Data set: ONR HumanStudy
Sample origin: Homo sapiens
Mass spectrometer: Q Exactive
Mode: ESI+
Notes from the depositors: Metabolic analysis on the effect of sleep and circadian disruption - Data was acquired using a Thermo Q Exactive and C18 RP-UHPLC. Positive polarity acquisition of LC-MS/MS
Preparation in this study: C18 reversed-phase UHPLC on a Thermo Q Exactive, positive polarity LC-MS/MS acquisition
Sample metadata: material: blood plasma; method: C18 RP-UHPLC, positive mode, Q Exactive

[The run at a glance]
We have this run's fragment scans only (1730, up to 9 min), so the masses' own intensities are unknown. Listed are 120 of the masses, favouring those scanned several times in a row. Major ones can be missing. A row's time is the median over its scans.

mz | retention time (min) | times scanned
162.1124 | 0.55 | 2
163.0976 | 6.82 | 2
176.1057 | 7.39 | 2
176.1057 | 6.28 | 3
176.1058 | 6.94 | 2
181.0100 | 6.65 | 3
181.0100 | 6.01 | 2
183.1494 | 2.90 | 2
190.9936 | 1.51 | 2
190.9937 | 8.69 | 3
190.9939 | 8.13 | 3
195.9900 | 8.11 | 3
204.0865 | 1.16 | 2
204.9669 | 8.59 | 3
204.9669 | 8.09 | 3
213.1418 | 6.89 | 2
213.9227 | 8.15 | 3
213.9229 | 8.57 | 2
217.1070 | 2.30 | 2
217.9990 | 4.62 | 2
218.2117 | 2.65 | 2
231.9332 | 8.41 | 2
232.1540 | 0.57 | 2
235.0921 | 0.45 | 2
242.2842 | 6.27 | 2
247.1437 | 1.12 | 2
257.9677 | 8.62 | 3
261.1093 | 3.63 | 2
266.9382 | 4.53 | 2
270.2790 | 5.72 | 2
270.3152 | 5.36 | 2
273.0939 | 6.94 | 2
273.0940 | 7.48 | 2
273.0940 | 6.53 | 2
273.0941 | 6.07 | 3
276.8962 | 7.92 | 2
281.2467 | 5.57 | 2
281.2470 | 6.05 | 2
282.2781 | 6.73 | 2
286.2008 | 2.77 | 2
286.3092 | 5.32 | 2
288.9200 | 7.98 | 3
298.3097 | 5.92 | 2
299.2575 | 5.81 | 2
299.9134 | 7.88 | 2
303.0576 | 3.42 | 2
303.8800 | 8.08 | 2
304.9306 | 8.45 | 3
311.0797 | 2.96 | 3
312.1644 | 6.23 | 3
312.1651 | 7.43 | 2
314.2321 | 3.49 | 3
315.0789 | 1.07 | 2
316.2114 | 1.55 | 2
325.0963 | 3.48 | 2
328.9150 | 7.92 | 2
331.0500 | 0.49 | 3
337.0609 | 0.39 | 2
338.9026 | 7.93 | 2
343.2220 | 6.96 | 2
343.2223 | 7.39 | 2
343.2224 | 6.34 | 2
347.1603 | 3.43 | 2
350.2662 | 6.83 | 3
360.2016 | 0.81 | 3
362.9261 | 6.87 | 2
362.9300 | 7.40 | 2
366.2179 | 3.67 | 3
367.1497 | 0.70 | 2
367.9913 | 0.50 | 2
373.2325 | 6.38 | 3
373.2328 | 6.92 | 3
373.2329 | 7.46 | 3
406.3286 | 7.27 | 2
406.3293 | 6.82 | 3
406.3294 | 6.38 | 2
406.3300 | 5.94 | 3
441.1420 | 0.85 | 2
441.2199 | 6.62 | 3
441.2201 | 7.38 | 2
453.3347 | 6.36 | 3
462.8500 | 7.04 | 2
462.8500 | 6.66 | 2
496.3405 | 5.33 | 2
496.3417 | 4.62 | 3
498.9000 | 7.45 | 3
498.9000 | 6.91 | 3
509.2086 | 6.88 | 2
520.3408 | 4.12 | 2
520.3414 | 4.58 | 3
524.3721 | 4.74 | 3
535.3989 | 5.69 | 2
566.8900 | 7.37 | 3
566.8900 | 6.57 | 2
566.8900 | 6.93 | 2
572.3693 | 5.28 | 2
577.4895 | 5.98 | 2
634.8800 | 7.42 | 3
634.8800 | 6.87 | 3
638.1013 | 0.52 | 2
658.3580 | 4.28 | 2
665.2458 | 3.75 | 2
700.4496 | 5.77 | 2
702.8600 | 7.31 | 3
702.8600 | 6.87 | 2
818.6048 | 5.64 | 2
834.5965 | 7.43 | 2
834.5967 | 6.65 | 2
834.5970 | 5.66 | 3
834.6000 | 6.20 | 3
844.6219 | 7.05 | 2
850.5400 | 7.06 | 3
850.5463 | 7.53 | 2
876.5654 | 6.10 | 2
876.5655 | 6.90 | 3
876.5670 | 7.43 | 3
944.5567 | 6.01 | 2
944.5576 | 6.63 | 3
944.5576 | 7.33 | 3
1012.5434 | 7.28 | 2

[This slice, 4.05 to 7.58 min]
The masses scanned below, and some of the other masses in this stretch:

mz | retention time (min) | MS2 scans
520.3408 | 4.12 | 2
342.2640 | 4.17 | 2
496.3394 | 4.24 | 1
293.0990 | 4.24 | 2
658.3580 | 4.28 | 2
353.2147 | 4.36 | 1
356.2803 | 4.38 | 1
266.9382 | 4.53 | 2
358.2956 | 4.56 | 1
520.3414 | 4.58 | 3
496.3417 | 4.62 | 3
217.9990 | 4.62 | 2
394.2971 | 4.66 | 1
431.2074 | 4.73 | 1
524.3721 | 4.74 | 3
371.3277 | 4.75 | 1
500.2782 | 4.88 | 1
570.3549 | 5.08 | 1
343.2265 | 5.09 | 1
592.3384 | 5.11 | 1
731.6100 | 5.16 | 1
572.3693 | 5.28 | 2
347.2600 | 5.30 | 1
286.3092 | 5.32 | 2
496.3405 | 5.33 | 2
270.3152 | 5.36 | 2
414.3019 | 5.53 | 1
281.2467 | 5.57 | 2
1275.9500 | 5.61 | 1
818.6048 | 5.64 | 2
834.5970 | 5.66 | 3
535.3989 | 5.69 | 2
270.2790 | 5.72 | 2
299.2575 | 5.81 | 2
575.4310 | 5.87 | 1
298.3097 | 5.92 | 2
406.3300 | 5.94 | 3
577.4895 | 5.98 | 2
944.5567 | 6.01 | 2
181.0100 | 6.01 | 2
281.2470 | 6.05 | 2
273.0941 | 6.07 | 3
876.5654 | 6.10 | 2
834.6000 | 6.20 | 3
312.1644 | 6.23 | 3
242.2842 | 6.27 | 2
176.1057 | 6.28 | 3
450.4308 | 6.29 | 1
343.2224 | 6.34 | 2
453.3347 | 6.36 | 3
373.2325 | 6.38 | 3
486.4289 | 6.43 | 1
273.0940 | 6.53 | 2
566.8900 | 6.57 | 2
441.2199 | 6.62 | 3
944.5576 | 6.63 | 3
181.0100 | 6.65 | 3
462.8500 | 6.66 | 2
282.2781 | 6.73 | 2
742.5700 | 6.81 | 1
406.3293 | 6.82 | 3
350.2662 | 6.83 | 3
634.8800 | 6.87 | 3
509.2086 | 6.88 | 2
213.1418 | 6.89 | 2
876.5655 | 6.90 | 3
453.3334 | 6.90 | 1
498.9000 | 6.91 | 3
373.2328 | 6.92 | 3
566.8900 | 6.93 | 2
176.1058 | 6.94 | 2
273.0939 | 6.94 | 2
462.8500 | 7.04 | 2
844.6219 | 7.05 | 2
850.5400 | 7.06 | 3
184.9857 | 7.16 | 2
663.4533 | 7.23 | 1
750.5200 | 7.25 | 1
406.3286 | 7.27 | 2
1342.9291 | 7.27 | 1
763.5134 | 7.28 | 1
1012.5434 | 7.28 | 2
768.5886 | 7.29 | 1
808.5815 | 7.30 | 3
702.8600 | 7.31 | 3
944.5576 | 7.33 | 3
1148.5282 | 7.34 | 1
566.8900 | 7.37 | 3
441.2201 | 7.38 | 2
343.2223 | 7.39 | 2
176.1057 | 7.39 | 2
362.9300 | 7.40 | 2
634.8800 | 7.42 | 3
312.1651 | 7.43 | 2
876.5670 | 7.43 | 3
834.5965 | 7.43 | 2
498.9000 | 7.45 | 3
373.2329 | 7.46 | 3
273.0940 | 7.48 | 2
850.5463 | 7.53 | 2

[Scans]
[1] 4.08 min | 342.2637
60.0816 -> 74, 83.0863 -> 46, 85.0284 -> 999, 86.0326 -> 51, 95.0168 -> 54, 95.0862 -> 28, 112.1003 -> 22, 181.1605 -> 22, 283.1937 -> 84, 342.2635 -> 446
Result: The ion is C19H36NO4+. Confidence 1.00.
Peak formulas, by exact mass: m/z 60.0816 C3H10N+; m/z 83.0863 C6H11+; m/z 85.0284 C4H5O2+; m/z 342.2635 precursor

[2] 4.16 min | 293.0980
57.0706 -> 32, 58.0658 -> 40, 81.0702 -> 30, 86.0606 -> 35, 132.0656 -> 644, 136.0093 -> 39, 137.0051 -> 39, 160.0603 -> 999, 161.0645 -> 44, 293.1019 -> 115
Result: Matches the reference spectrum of EDTA. Formula C10H16N2O8, ion [M+H]+, structure O=C(O)CN(CCN(CC(=O)O)CC(=O)O)CC(=O)O.
Peak formulas, by exact mass: m/z 86.0606 C4H8NO+; m/z 132.0656 C5H10NO3+; m/z 160.0603 C6H10NO4+ (*CCN(CC(=O)O)CC(=O)O)

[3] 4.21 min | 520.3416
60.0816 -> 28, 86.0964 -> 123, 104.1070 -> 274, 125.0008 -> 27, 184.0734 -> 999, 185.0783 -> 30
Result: [M+H]+ of LPC 18:2, C26H50NO7P (rule-based lipid annotation). The chain is known only by its carbons and double bonds.
Peak formulas, by exact mass: m/z 86.0964 C5H12N+; m/z 104.1070 C5H14NO+; m/z 184.0734 C5H15NO4P+

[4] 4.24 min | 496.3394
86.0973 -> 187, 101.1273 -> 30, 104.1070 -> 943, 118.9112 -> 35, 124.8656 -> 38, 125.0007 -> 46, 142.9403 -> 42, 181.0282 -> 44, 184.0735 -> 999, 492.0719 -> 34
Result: Fragments are those of a lysophosphatidylcholine. Mass fits LPC 16:0, C24H50NO7P, as [M+H]+.
Peak formulas, by exact mass: m/z 86.0973 C5H12N+; m/z 104.1070 C5H14NO+; m/z 125.0007 C2H6O4P+; m/z 184.0735 C5H15NO4P+

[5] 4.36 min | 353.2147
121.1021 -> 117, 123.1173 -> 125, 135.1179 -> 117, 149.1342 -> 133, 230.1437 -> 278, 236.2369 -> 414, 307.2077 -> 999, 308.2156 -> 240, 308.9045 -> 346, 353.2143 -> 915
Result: Precursor loses CH2O2 to 307.2077. Fragments with one fitting formula: 135.1179 C10H15+, 123.1173 C9H15+, 121.1021 C9H13+. No formula scored well. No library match.

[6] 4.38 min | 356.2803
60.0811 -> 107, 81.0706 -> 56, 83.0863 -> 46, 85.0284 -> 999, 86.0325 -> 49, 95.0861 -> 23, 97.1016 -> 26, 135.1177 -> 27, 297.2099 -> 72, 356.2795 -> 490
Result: Likely formula C20H37NO4 ([M+H]+, ion C20H38NO4+). Confidence 0.91. Class: Fatty Acyls.
Peak formulas, by exact mass: m/z 60.0811 C3H10N+; m/z 81.0706 C6H9+; m/z 83.0863 C6H11+; m/z 85.0284 C4H5O2+; m/z 356.2795 precursor

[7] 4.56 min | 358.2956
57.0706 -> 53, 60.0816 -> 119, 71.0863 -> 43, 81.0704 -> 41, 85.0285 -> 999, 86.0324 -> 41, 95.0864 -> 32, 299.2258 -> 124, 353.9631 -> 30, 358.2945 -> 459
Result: The ion is C20H40NO4+. Confidence 1.00. Class: Fatty Acyls.
Peak formulas, by exact mass: m/z 57.0706 C4H9+; m/z 60.0816 C3H10N+; m/z 71.0863 C5H11+; m/z 81.0704 C6H9+; m/z 85.0285 C4H5O2+; m/z 358.2945 precursor

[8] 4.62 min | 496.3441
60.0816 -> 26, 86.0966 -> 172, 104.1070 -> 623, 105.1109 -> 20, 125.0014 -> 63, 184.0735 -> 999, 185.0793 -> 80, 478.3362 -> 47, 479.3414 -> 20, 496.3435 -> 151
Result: The ion is C24H51NO7P+. Confidence 0.99.
Peak formulas, by exact mass: m/z 86.0966 C5H12N+; m/z 104.1070 C5H14NO+; m/z 184.0735 C5H15NO4P+; m/z 496.3435 precursor

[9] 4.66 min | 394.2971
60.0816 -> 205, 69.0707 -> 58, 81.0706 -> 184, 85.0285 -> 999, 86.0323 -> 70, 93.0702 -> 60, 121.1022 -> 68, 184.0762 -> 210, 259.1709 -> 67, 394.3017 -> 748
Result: Level 3: related to CAR 18:2, with -C2H6 (-30.0470 Da). Likely C23H39NO4, observed as [M+H]+. The scaffold is a hypothesis.
Peak formulas, by exact mass: m/z 60.0816 C3H10N+; m/z 69.0707 C5H9+; m/z 81.0706 C6H9+; m/z 85.0285 C4H5O2+; m/z 93.0702 C7H9+; m/z 121.1022 C9H13+

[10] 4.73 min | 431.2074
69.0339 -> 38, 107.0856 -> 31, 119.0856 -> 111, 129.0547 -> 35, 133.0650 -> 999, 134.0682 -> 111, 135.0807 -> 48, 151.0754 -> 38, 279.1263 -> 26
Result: Likely formula C24H30O7 ([M+H]+, ion C24H31O7+). Confidence 0.91.
Peak formulas, by exact mass: m/z 119.0856 C9H11+; m/z 133.0650 C9H9O+; m/z 135.0807 C9H11O+

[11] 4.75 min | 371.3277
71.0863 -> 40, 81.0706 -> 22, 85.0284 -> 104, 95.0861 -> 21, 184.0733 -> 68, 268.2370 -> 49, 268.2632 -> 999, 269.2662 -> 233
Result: Formula C21H43N2O3, ion [M]+. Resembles Myristamidopropyl betaine (O=C(CCCCCCCCCCCCC)NCCC[N+](C)(C)CC(=O)O) but not peak for peak; possibly an isomer. Chain isomers are possible.
Peak formulas, by exact mass: m/z 71.0863 C5H11+; m/z 81.0706 C6H9+; m/z 95.0861 C7H11+; m/z 268.2632 C17H34NO+

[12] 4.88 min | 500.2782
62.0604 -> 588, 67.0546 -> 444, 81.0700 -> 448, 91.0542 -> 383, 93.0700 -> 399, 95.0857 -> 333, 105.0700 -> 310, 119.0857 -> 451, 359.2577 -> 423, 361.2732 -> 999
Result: Level 3: LPE 20:5 | C25H42NO7P | [M+H]+.
Peak formulas, by exact mass: m/z 62.0604 C2H8NO+; m/z 67.0546 C5H7+; m/z 81.0700 C6H9+; m/z 91.0542 C7H7+; m/z 93.0700 C7H9+; m/z 95.0857 C7H11+; m/z 105.0700 C8H9+; m/z 119.0857 C9H11+; m/z 359.2577 C23H35O3+; m/z 361.2732 C23H37O3+

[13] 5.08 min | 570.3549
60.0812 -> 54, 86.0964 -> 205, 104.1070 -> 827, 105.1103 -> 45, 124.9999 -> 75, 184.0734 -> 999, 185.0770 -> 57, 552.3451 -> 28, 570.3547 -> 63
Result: lysophosphatidylcholine; LPC 22:5; C30H52NO7P; [M+H]+.
Peak formulas, by exact mass: m/z 60.0812 C3H10N+; m/z 86.0964 C5H12N+; m/z 104.1070 C5H14NO+; m/z 124.9999 C2H6O4P+; m/z 184.0734 C5H15NO4P+; m/z 570.3547 precursor

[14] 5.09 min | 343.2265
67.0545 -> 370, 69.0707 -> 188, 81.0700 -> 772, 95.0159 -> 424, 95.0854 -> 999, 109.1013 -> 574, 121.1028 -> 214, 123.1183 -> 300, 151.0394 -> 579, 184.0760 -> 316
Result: Fragments with one fitting formula: 109.1013 C8H13+, 95.0854 C7H11+, 81.0700 C6H9+, 69.0707 C5H9+, 67.0545 C5H7+. No formula scored well. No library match. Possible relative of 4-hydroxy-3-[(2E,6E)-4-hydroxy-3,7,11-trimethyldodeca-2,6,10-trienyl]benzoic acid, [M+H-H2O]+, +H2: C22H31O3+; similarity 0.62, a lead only.

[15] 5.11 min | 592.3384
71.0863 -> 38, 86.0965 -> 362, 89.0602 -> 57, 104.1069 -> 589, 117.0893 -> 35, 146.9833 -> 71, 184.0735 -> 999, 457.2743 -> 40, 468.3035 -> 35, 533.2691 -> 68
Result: Appears at about the same time as scan 13, and together they fit one molecule, C30H52NO7P, as [M+H]+ there and [M+Na]+ here. That would make the ion C30H52NNaO7P+.
Peak formulas, by exact mass: m/z 86.0965 C5H12N+; m/z 104.1069 C5H14NO+; m/z 146.9833 C4H4O4P+

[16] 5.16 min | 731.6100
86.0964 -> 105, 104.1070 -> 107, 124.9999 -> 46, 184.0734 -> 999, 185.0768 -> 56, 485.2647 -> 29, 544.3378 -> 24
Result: SM 36:1;O2, C41H83N2O6P, [M+H]+; sphingomyelin by its class-specific fragments.
Peak formulas, by exact mass: m/z 86.0964 C5H12N+; m/z 104.1070 C5H14NO+; m/z 124.9999 C2H6O4P+; m/z 184.0734 C5H15NO4P+

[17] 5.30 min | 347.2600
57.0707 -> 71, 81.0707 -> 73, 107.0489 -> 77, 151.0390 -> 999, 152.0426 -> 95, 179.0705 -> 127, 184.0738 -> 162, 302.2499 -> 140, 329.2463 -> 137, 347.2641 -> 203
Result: The ion is C22H35O3+. Confidence 1.00. Class: Benzene and substituted derivatives.
Peak formulas, by exact mass: m/z 57.0707 C4H9+; m/z 81.0707 C6H9+; m/z 107.0489 C7H7O+; m/z 151.0390 C8H7O3+; m/z 179.0705 C10H11O3+; m/z 329.2463 C22H33O2+ (loss of H2O)

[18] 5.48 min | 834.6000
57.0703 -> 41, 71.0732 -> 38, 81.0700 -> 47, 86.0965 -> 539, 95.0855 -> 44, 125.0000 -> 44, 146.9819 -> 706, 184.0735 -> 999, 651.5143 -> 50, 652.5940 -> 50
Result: The ion is C46H86NNaO8P+. Confidence 0.90.
Peak formulas, by exact mass: m/z 57.0703 C4H9+; m/z 81.0700 C6H9+; m/z 86.0965 C5H12N+; m/z 95.0855 C7H11+; m/z 146.9819 C2H5NaO4P+

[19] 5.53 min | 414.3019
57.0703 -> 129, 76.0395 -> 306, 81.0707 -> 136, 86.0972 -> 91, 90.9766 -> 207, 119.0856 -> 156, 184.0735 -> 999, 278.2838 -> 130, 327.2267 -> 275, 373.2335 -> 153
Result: Fragments with one fitting formula: 119.0856 C9H11+, 86.0972 C5H12N+, 81.0707 C6H9+, 76.0395 C2H6NO2+, 57.0703 C4H9+. No formula scored well. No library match.

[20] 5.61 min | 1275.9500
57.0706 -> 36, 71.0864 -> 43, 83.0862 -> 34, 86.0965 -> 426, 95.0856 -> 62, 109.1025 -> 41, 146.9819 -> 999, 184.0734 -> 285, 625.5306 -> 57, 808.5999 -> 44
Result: Fragments with one fitting formula: 95.0856 C7H11+, 86.0965 C5H12N+. No formula scored well. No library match.

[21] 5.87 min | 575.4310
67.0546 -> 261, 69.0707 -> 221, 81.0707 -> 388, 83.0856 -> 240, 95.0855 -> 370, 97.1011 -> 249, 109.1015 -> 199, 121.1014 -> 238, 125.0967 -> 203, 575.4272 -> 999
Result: Tentative composition C35H59O6+. Confidence 0.66.
Peak formulas, by exact mass: m/z 67.0546 C5H7+; m/z 69.0707 C5H9+; m/z 81.0707 C6H9+; m/z 83.0856 C6H11+; m/z 95.0855 C7H11+; m/z 97.1011 C7H13+; m/z 109.1015 C8H13+; m/z 121.1014 C9H13+; m/z 125.0967 C8H13O+; m/z 575.4272 precursor

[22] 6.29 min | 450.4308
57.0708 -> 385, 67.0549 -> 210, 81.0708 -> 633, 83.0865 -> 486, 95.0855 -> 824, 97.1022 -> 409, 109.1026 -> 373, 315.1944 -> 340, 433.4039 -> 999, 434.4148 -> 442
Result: Likely the lipid FA 29:3 (C29H52O2, [M+NH4]+). Confidence 0.75.
Peak formulas, by exact mass: m/z 57.0708 C4H9+; m/z 67.0549 C5H7+; m/z 81.0708 C6H9+; m/z 83.0865 C6H11+; m/z 95.0855 C7H11+; m/z 97.1022 C7H13+; m/z 433.4039 C29H53O2+ (loss of NH3)

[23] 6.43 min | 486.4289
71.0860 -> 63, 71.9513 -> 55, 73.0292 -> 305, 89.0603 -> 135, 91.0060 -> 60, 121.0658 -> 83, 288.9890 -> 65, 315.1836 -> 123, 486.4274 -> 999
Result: Fragments with one fitting formula: 121.0658 C8H9O+, 89.0603 C4H9O2+, 73.0292 C3H5O2+, 71.0860 C5H11+. Commonly read as 89.0603 (polyethylene glycol unit), though other structures fit. No formula scored well. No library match.

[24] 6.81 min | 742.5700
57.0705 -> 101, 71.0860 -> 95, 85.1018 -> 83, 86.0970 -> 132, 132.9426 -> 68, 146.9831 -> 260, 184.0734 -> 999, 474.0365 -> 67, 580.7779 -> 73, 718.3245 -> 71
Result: Likely formula C42H80NO7P ([M+H]+, ion C42H81NO7P+). Confidence 0.93.
Peak formulas, by exact mass: m/z 57.0705 C4H9+; m/z 71.0860 C5H11+; m/z 85.1018 C6H13+; m/z 86.0970 C5H12N+; m/z 146.9831 C4H4O4P+; m/z 184.0734 C5H15NO4P+

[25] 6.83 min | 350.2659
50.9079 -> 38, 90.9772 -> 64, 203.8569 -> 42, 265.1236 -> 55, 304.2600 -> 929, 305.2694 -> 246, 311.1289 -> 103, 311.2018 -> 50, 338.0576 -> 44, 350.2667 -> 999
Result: The ion is C19H37NNaO3+. This ion alone may not settle the call. Confidence 0.91.
Peak formulas, by exact mass: m/z 304.2600 C18H35NNaO+ (loss of CH2O2); m/z 350.2667 precursor

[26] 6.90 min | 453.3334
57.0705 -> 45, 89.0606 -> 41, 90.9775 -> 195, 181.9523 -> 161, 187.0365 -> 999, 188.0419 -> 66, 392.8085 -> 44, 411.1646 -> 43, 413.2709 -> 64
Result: The ion is C28H46NaO3+. This ion alone may not settle the call. Confidence 0.94.
Peak formulas, by exact mass: m/z 57.0705 C4H9+; m/z 187.0365 C9H8NaO3+

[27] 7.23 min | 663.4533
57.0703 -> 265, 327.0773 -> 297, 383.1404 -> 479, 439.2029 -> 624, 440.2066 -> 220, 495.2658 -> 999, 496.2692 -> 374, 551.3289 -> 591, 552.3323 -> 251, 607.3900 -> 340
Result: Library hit: Tris(2,4-di-tert-butylphenyl)phosphate; C42H63O4P; [M+H]+; CC(C)(C)c1ccc(OP(=O)(Oc2ccc(C(C)(C)C)cc2C(C)(C)C)Oc2ccc(C(C)(C)C)cc2C(C)(C)C)c(C(C)(C)C)c1.
Peak formulas, by exact mass: m/z 327.0773 C18H16O4P+; m/z 383.1404 C22H24O4P+; m/z 439.2029 C26H32O4P+; m/z 495.2658 C30H40O4P+; m/z 551.3289 C34H48O4P+; m/z 607.3900 C38H56O4P+ (loss of C4H8)

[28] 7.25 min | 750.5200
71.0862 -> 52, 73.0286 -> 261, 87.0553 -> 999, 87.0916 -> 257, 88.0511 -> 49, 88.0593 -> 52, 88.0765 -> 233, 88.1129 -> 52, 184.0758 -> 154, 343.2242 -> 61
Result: Tentative composition C41H78KNO6P+. This ion alone may not settle the call. Much of the strong signal is not assigned to this ion.

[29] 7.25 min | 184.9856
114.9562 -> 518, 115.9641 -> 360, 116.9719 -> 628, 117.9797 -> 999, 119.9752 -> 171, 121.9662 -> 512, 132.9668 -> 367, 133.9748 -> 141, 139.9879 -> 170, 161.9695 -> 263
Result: Reads as inorganic or metal-containing ion. Confidence 0.80.

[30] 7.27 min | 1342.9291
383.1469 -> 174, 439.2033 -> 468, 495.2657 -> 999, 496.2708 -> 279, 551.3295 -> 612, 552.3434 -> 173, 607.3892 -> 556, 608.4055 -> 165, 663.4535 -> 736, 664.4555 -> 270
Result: Comes out with scan 27, and the two masses fit one molecule, C42H63O4P, as [M+H]+ there and [2M+NH4]+ here. That would make the ion C84H130NO8P2+.

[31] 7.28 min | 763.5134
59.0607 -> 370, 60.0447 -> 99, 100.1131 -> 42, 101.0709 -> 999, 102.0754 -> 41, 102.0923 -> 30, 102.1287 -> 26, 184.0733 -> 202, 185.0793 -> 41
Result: Fragments with one fitting formula: 101.0709 C4H9N2O+, 60.0447 C2H6NO+, 59.0607 C2H7N2+. No formula scored well. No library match.

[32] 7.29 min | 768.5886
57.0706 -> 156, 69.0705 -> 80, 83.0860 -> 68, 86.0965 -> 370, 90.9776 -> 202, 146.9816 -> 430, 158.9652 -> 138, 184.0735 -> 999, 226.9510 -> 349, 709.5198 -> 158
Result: Likely the lipid PC O-36:4 (C44H82NO7P, [M+H]+). Confidence 0.77.
Peak formulas, by exact mass: m/z 57.0706 C4H9+; m/z 69.0705 C5H9+; m/z 83.0860 C6H11+; m/z 86.0965 C5H12N+; m/z 184.0735 C5H15NO4P+; m/z 709.5198 C41H74O7P+ (loss of C3H9N)

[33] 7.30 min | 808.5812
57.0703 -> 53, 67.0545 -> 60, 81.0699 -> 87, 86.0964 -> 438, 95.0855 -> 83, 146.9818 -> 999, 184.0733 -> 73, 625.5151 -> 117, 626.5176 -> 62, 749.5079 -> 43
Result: Likely formula C44H84NO8P ([M+Na]+, ion C44H84NNaO8P+). Confidence 0.73.
Peak formulas, by exact mass: m/z 57.0703 C4H9+; m/z 67.0545 C5H7+; m/z 81.0699 C6H9+; m/z 86.0964 C5H12N+; m/z 95.0855 C7H11+; m/z 146.9818 C2H5NaO4P+; m/z 749.5079 C41H75NaO8P+ (loss of C3H9N)

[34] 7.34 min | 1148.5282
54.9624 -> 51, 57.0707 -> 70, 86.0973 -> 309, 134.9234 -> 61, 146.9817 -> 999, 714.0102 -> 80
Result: Fragments with one fitting formula: 86.0973 C5H12N+, 57.0707 C4H9+. Commonly read as 86.0973 (leucine or isoleucine immonium), though other structures fit. No formula scored well. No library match.

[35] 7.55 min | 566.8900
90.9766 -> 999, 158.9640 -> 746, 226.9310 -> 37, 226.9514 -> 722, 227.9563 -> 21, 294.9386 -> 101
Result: Reads as salt cluster ion. Confidence 0.80.

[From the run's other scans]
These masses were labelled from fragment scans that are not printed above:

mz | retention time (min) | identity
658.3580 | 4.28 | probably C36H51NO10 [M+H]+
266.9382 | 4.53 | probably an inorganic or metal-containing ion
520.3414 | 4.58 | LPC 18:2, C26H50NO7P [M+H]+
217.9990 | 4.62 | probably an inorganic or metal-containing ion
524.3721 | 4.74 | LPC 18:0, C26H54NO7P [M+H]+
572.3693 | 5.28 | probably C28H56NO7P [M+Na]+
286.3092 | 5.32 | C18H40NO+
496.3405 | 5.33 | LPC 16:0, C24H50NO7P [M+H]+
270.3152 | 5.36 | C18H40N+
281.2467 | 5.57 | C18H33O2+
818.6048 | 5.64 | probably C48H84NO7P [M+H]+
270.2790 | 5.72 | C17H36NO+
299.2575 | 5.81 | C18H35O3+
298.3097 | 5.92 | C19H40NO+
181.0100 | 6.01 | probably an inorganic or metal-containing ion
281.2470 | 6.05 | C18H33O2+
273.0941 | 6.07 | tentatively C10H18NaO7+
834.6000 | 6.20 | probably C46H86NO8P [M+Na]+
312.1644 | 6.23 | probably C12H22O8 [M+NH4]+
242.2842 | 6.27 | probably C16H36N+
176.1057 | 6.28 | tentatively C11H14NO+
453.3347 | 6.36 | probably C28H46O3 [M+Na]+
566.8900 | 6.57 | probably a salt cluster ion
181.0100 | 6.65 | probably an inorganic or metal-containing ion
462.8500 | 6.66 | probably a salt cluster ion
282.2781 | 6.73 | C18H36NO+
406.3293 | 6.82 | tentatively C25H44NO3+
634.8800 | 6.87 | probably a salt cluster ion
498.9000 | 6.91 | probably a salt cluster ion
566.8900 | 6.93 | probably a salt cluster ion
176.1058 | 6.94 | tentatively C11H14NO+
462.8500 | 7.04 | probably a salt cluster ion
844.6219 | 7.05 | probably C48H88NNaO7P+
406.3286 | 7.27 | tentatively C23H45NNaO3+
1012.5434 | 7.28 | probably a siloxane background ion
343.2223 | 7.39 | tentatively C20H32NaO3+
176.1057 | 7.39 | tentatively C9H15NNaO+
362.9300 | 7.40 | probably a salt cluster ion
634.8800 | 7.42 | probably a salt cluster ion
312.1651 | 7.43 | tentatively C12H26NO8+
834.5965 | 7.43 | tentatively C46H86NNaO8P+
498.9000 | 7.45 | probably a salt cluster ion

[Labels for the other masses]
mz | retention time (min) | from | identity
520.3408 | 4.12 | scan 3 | LPC 18:2, C26H50NO7P [M+H]+
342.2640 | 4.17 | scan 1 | C19H36NO4+
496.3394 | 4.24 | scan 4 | LPC 16:0, C24H50NO7P [M+H]+
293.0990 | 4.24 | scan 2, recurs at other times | putatively EDTA, C10H16N2O8 [M+H]+, usually a lab contaminant (perhaps background, or a peak's tail)
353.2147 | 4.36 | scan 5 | unlabelled
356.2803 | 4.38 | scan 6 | probably C20H37NO4 [M+H]+
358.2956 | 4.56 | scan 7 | C20H40NO4+
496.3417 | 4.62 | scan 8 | C24H51NO7P+
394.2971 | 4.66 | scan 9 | probably C23H39NO4 [M+H]+
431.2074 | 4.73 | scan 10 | probably C24H30O7 [M+H]+
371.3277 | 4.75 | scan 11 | tentatively Myristamidopropyl betaine or an isomer, C21H43N2O3 [M]+, usually a lab contaminant
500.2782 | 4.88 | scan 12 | LPE 20:5, C25H42NO7P [M+H]+
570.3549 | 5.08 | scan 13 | LPC 22:5, C30H52NO7P [M+H]+
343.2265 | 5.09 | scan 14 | unlabelled
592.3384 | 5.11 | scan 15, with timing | probably [M+Na]+ of the molecule that gives 570.3549 (LPC 22:5)
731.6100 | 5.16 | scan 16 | SM 36:1;O2, C41H83N2O6P [M+H]+
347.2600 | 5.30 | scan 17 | C22H35O3+
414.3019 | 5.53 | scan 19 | unlabelled
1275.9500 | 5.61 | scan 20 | unlabelled
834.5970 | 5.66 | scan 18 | C46H86NNaO8P+
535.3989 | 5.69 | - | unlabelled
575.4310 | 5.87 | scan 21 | tentatively C35H59O6+
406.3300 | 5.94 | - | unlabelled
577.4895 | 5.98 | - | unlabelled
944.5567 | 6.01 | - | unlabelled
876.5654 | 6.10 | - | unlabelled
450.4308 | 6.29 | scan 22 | likely FA 29:3, C29H52O2 [M+NH4]+
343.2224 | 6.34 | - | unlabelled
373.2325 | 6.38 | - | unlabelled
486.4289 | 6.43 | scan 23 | unlabelled
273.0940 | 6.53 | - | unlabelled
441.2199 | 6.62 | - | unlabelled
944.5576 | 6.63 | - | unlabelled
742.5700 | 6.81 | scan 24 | probably C42H80NO7P [M+H]+
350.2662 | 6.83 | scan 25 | probably C19H37NNaO3+
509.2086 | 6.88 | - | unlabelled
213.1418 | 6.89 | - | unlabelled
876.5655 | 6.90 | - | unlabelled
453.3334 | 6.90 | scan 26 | probably C28H46NaO3+
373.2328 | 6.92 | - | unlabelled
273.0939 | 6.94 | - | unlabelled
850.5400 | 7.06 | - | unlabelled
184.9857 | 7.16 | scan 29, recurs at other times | probably an inorganic or metal-containing ion (perhaps background, or a peak's tail)
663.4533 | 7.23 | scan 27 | putatively Tris(2,4-di-tert-butylphenyl)phosphate, C42H63O4P [M+H]+, usually a lab contaminant
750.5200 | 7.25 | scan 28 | tentatively C41H78KNO6P+ (the spectrum may be mixed)
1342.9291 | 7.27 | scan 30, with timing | probably [2M+NH4]+ of the molecule that gives 663.4533 (putatively Tris(2,4-di-tert-butylphenyl)phosphate), usually a lab contaminant
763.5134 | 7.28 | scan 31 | unlabelled
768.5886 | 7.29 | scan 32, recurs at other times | likely PC O-36:4, C44H82NO7P [M+H]+ (perhaps background, or a peak's tail)
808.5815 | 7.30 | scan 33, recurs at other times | probably C44H84NO8P [M+Na]+ (perhaps background, or a peak's tail)
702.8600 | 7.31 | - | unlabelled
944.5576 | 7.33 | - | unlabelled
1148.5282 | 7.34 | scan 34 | unlabelled
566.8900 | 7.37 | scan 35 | probably a salt cluster ion
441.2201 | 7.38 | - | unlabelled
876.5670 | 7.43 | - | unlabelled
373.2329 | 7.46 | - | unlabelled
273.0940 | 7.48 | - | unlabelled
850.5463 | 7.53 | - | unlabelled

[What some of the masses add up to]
- At 5.08 min, 2 masses probably come from one molecule, LPC 22:5 (C30H52NO7P): 570.3549 [M+H]+ and 592.3384 [M+Na]+.
- At 7.23 min, 2 masses probably come from one molecule, putatively Tris(2,4-di-tert-butylphenyl)phosphate (C42H63O4P), usually a lab contaminant: 663.4533 [M+H]+ and 1342.9291 [2M+NH4]+.